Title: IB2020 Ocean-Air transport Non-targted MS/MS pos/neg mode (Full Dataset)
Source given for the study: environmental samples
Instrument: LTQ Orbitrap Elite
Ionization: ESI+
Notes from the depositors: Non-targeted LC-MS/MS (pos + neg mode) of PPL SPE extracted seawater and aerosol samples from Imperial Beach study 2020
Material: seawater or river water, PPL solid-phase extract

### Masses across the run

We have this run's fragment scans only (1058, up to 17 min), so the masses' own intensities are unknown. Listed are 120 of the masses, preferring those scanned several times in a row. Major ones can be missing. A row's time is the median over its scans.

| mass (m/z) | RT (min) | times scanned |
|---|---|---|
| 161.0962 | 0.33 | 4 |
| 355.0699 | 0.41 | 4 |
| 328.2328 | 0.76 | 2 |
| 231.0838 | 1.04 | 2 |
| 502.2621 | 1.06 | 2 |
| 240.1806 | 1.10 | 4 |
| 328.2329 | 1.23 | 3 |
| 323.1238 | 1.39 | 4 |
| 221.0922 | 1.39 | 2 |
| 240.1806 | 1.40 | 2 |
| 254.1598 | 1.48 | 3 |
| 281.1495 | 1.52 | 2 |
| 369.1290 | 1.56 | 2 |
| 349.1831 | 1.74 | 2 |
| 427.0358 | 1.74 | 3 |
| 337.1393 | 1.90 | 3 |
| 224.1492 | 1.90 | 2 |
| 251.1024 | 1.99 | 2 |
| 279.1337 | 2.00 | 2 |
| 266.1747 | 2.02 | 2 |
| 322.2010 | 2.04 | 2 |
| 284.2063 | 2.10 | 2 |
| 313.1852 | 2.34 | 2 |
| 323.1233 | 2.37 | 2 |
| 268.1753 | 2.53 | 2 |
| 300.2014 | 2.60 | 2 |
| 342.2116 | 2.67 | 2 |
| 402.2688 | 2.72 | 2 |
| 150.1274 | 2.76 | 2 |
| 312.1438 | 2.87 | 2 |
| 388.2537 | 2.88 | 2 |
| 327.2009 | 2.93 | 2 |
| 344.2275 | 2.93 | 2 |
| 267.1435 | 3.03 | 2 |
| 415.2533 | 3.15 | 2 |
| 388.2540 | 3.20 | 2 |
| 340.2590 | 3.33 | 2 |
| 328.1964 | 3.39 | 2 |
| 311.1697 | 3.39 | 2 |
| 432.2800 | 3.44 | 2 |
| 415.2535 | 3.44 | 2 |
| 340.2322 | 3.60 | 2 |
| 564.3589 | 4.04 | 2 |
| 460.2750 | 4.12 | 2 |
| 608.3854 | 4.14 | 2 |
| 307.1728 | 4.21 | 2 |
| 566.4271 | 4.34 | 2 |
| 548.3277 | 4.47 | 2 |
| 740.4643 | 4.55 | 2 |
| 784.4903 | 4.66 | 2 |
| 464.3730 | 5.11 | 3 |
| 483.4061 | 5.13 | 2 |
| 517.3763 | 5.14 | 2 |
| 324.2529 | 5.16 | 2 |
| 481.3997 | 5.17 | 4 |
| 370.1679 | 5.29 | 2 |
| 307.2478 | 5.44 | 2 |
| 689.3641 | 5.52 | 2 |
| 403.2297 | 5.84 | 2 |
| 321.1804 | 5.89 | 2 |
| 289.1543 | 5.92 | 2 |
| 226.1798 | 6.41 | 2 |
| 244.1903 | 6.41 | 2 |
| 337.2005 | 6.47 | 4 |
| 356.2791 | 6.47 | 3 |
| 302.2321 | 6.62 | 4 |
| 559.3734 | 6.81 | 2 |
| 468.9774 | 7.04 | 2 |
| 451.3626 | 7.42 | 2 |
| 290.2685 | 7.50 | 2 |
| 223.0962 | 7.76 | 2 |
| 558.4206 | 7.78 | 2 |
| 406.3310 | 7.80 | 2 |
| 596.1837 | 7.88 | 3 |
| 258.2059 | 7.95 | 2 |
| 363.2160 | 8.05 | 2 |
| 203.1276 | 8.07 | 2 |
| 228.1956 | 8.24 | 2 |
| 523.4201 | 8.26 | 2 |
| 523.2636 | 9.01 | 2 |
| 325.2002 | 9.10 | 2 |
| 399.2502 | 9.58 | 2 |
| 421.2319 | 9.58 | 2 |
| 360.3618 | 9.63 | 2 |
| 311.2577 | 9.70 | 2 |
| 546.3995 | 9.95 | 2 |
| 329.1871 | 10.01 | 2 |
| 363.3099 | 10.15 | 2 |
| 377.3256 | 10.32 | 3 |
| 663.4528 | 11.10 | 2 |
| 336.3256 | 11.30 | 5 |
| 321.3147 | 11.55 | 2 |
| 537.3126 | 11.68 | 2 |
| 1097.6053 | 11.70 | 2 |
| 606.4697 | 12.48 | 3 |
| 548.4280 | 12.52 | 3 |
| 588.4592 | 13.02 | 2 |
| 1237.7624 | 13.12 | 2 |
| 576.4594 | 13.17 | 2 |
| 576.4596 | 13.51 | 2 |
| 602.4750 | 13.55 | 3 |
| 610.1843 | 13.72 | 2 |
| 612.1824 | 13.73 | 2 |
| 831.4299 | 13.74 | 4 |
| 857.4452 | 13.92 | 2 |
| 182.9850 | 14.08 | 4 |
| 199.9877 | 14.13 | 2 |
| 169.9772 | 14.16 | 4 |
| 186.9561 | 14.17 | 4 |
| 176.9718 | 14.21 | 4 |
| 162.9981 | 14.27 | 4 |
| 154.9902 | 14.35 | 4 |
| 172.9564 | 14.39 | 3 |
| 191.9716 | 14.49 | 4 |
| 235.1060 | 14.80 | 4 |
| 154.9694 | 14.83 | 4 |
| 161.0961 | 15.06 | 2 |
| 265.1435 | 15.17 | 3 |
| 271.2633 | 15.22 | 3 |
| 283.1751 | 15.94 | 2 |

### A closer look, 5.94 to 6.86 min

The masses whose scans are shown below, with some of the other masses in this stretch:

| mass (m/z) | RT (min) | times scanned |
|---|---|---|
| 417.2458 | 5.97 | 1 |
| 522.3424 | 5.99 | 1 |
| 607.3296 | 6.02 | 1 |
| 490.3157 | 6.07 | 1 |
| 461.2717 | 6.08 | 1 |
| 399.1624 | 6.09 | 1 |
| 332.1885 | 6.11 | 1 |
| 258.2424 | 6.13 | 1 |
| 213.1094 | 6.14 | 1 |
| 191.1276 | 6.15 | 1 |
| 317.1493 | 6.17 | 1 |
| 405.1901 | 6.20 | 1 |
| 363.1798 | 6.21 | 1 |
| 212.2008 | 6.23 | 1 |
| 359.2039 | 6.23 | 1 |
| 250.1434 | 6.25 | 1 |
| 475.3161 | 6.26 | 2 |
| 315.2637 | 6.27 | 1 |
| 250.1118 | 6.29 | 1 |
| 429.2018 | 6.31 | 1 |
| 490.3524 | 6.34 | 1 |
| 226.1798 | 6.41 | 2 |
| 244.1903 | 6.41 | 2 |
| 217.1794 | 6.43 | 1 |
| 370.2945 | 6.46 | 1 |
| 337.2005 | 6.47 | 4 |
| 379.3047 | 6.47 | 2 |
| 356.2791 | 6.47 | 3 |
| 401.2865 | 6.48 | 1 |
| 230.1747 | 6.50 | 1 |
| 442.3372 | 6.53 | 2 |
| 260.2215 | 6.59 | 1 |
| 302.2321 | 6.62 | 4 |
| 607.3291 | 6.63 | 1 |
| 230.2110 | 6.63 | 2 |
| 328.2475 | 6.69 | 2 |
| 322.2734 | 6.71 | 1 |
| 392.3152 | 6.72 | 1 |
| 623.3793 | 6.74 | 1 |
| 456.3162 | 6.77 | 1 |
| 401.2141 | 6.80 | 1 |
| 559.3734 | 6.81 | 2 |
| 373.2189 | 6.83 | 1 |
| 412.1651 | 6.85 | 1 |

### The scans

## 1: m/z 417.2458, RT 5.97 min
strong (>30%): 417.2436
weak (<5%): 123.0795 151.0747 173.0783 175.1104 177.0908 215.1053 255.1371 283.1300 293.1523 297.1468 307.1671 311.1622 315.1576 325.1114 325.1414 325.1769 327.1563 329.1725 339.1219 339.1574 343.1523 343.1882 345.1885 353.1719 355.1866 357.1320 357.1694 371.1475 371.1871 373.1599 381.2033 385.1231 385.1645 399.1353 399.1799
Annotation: Ion formula probably C19H38NaO8+. This ion alone may not settle the call.

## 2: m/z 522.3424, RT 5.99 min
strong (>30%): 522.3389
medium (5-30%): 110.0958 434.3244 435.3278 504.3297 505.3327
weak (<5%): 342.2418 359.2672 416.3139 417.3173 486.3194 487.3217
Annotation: Ion formula probably C29H48NO7+. Confidence 0.70.
Annotated peaks:
522.3389 = C29H48NO7+ precursor
504.3297 = C29H46NO6+
486.3194 = C29H44NO5+
434.3244 = C26H44NO4+
416.3139 = C26H42NO3+
342.2418 = C22H32NO2+
110.0958 = C7H12N+

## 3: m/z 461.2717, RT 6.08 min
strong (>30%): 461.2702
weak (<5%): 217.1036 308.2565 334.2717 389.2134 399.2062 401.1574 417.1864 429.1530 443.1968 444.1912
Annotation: The ion is C21H42NaO9+. This ion alone may not settle the call.

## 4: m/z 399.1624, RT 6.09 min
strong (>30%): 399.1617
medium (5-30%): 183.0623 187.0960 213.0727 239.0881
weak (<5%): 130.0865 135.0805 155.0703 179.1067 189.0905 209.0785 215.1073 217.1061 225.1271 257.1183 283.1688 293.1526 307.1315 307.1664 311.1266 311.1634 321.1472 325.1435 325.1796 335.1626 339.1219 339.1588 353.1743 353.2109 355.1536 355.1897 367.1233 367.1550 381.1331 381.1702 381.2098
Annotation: Ion formula probably C17H28NaO9+. Confidence 0.51.
Annotated peaks:
399.1617 = C17H28NaO9+ precursor
239.0881 = C10H16NaO5+
225.1271 = C16H17O+
217.1061 = C10H17O5+
213.0727 = C8H14NaO5+
189.0905 = C12H13O2+
187.0960 = C9H15O4+
183.0623 = C7H12NaO4+
155.0703 = C8H11O3+
135.0805 = C9H11O+

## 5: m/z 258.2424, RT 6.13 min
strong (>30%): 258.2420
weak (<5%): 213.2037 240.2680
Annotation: Ion formula probably C15H32NO2+. This scan alone may not settle the call.

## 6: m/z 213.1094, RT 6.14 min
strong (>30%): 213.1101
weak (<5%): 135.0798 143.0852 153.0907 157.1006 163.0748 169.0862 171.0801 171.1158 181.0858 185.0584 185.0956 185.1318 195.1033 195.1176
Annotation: The ion is C9H18NaO4+. This ion alone may not settle the call.

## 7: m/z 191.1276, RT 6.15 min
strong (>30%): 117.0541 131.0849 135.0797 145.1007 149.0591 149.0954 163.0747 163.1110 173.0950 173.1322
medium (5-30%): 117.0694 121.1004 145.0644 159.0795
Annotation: The ion is C9H19O4+. This scan alone may not settle the call.

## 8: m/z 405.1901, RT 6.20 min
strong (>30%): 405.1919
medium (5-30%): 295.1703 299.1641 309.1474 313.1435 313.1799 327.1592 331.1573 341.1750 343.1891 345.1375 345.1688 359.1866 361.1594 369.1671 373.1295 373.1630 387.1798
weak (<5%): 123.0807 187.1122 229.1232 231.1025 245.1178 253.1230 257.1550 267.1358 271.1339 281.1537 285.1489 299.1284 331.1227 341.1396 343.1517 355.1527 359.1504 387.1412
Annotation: Neutral losses: CH4O to 373.1630, 2 H2O to 369.1671, C2H4O2 to 345.1688.

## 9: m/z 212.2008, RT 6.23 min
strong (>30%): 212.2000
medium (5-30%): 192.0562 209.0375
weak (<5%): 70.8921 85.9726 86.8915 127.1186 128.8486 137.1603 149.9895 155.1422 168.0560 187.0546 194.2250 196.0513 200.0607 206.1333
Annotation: Ion formula probably C13H26NO+. Possibly formed in the source.

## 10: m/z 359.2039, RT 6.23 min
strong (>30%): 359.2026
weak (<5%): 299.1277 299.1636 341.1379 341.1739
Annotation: Ion formula probably C14H27N6O5+. This scan alone may not settle the call.

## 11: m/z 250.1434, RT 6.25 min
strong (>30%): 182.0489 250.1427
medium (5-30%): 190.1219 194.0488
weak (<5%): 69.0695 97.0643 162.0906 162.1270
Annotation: The ion is C14H20NO3+.

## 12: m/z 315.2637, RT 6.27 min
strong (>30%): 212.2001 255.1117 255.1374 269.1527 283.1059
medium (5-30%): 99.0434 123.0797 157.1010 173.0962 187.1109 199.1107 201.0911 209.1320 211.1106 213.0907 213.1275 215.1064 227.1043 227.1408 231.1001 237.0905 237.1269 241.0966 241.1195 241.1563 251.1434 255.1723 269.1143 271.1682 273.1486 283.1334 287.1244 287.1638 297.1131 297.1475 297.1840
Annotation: Ion formula probably C17H35N2O3+. This scan alone may not settle the call.

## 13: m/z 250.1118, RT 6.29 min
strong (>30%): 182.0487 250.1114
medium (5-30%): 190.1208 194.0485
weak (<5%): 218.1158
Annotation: [M+H]+ of C11H15N5S, probably N-(3-methylbut-2-enyl)-2-methylsulfanyl-7H-purin-6-amine, CSc1nc(NCC=C(C)C)c2[nH]cnc2n1. Confidence 0.75.
Annotated peaks:
250.1114 = C11H16N5S+ precursor
194.0485 = C7H8N5S+ (piece *CNc1nc(SC)nc2nc[nH]c12)
182.0487 = C6H8N5S+ (piece *Nc1nc(SC)nc2nc[nH]c12)
Chance of each structure for C11H15N5S [M+H]+:
N-(3-methylbut-2-enyl)-2-methylsulfanyl-7H-purin-6-amine, CSc1nc(NCC=C(C)C)c2[nH]cnc2n1 (0.75)
something else (0.25)

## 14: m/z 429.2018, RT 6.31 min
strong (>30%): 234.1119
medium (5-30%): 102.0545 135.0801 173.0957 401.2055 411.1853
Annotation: Likely formula C23H28N2O6 ([M+H]+, ion C23H29N2O6+). Confidence 0.83.
Annotated peaks:
401.2055 = C22H29N2O5+
234.1119 = C13H16NO3+
173.0957 = C12H13O+
135.0801 = C9H11O+
102.0545 = C4H8NO2+
Chance of each structure for C23H28N2O6 [M+H]+:
CC(C)(c1ccc(OCC(O)CNC=O)cc1)c1ccc(OCC2CNC(=O)O2)cc1 (in silico) (0.15)
something else (0.85)

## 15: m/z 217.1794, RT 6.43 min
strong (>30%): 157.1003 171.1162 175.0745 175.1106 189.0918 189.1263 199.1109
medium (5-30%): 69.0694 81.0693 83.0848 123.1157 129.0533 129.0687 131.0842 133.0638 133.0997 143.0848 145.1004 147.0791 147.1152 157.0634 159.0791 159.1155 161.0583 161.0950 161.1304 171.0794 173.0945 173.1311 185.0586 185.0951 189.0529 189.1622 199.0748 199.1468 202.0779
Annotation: Fragments with one fitting formula: 173.1311 C13H17+, 159.1155 C12H15+, 83.0848 C6H11+, 69.0694 C5H9+.

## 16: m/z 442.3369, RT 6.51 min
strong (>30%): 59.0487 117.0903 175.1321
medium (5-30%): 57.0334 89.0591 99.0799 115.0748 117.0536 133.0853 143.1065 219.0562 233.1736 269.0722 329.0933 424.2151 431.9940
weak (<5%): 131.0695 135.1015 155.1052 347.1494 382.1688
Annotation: [M+NH4]+ of C21H44O8, probably PPG (7), CC(O)COC(C)COC(C)COC(C)COC(C)COC(C)COC(C)CO. Confidence 0.84.
Annotated peaks:
233.1736 = C12H25O4+
175.1321 = C9H19O3+
155.1052 = C9H15O2+
143.1065 = C8H15O2+
135.1015 = C6H15O3+
133.0853 = C6H13O3+
131.0695 = C6H11O3+
117.0903 = C6H13O2+
117.0536 = C5H9O3+
115.0748 = C6H11O2+
99.0799 = C6H11O+
89.0591 = C4H9O2+ (piece *COC(C)CO)
59.0487 = C3H7O+
57.0334 = C3H5O+
Chance of each structure for C21H44O8 [M+NH4]+:
PPG (7), CC(O)COC(C)COC(C)COC(C)COC(C)COC(C)COC(C)CO (0.84)
something else (0.16)

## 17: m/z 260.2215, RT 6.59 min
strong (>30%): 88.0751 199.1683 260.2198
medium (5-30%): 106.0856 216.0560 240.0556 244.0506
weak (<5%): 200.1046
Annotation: Ion formula probably C14H30NO3+. This spectrum alone may not be enough to confirm it. Confidence 0.84.
Annotated peaks:
260.2198 = C14H30NO3+ precursor
199.1683 = C12H23O2+
106.0856 = C4H12NO2+
88.0751 = C4H10NO+

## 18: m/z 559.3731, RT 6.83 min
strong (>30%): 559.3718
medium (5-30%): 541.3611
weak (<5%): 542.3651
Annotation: Ion formula probably C32H51N2O6+. Confidence 0.57.
Annotated peaks:
559.3718 = C32H51N2O6+ precursor
541.3611 = C32H49N2O5+
Chance of each structure for C32H50N2O6 [M+H]+:
CC1CC(C)CC(C)C(O)C(C#N)=CC=CCC(C2CCCC2C(=O)N2CCOCC2)OC(=O)CC(O)C(C)C1 (0.12)
CC1(C)CC(C(CC(=O)O)NC(=O)CON=C2C=C3CCC4C(CCC5(C)C4CCC5(C)O)C3(C)CC2)CCO1 (0.04)
something else (0.84)

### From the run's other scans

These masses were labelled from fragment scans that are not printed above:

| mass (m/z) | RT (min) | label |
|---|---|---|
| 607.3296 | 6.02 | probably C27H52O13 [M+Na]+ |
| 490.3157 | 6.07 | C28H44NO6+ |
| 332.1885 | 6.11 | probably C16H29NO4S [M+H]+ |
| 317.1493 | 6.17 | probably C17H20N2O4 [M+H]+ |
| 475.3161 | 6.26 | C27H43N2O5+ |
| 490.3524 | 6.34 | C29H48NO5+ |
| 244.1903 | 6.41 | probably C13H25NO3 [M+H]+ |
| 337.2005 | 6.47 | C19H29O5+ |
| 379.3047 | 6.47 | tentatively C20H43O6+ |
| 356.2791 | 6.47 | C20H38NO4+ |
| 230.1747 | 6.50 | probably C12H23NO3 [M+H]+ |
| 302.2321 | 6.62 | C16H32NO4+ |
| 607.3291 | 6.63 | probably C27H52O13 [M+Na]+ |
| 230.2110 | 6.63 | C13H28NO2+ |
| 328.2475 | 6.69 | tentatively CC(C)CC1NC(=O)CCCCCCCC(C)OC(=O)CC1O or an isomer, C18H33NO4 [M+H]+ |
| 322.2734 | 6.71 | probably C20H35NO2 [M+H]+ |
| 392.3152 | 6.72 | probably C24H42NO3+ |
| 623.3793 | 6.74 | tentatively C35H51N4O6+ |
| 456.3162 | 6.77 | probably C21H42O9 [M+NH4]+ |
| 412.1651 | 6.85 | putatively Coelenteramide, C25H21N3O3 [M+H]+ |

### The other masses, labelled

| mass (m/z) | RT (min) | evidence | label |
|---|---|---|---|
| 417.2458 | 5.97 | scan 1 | tentatively C19H38NaO8+ |
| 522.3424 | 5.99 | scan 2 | tentatively C29H48NO7+ |
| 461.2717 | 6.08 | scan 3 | probably C21H42NaO9+ |
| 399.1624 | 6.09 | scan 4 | tentatively C17H28NaO9+ |
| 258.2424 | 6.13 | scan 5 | tentatively C15H32NO2+ |
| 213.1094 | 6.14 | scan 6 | probably C9H18NaO4+ |
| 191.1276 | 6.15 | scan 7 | probably C9H19O4+ |
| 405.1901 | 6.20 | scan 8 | not assigned |
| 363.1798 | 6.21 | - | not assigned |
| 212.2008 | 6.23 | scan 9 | tentatively C13H26NO+ |
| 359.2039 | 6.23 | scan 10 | tentatively C14H27N6O5+ |
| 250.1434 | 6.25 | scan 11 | probably C14H20NO3+ |
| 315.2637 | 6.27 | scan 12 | tentatively C17H35N2O3+ |
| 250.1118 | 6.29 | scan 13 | likely N-(3-methylbut-2-enyl)-2-methylsulfanyl-7H-purin-6-amine, C11H15N5S [M+H]+ |
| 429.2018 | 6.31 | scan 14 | probably C23H28N2O6 [M+H]+ |
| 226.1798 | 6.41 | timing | probably [M+H-H2O]+ of the molecule that gives 244.1903 (C13H25NO3) |
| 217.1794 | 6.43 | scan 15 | not assigned |
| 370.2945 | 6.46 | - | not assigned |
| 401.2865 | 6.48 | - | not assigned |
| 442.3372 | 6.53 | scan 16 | likely PPG (7), C21H44O8 [M+NH4]+, usually a lab contaminant |
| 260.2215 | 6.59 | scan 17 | tentatively C14H30NO3+ |
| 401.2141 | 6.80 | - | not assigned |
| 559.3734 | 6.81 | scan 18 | tentatively C32H51N2O6+ |
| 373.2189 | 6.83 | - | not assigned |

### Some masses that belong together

- At 6.41 min, 2 masses probably come from one molecule, C13H25NO3: 244.1903 [M+H]+ and 226.1798 [M+H-H2O]+.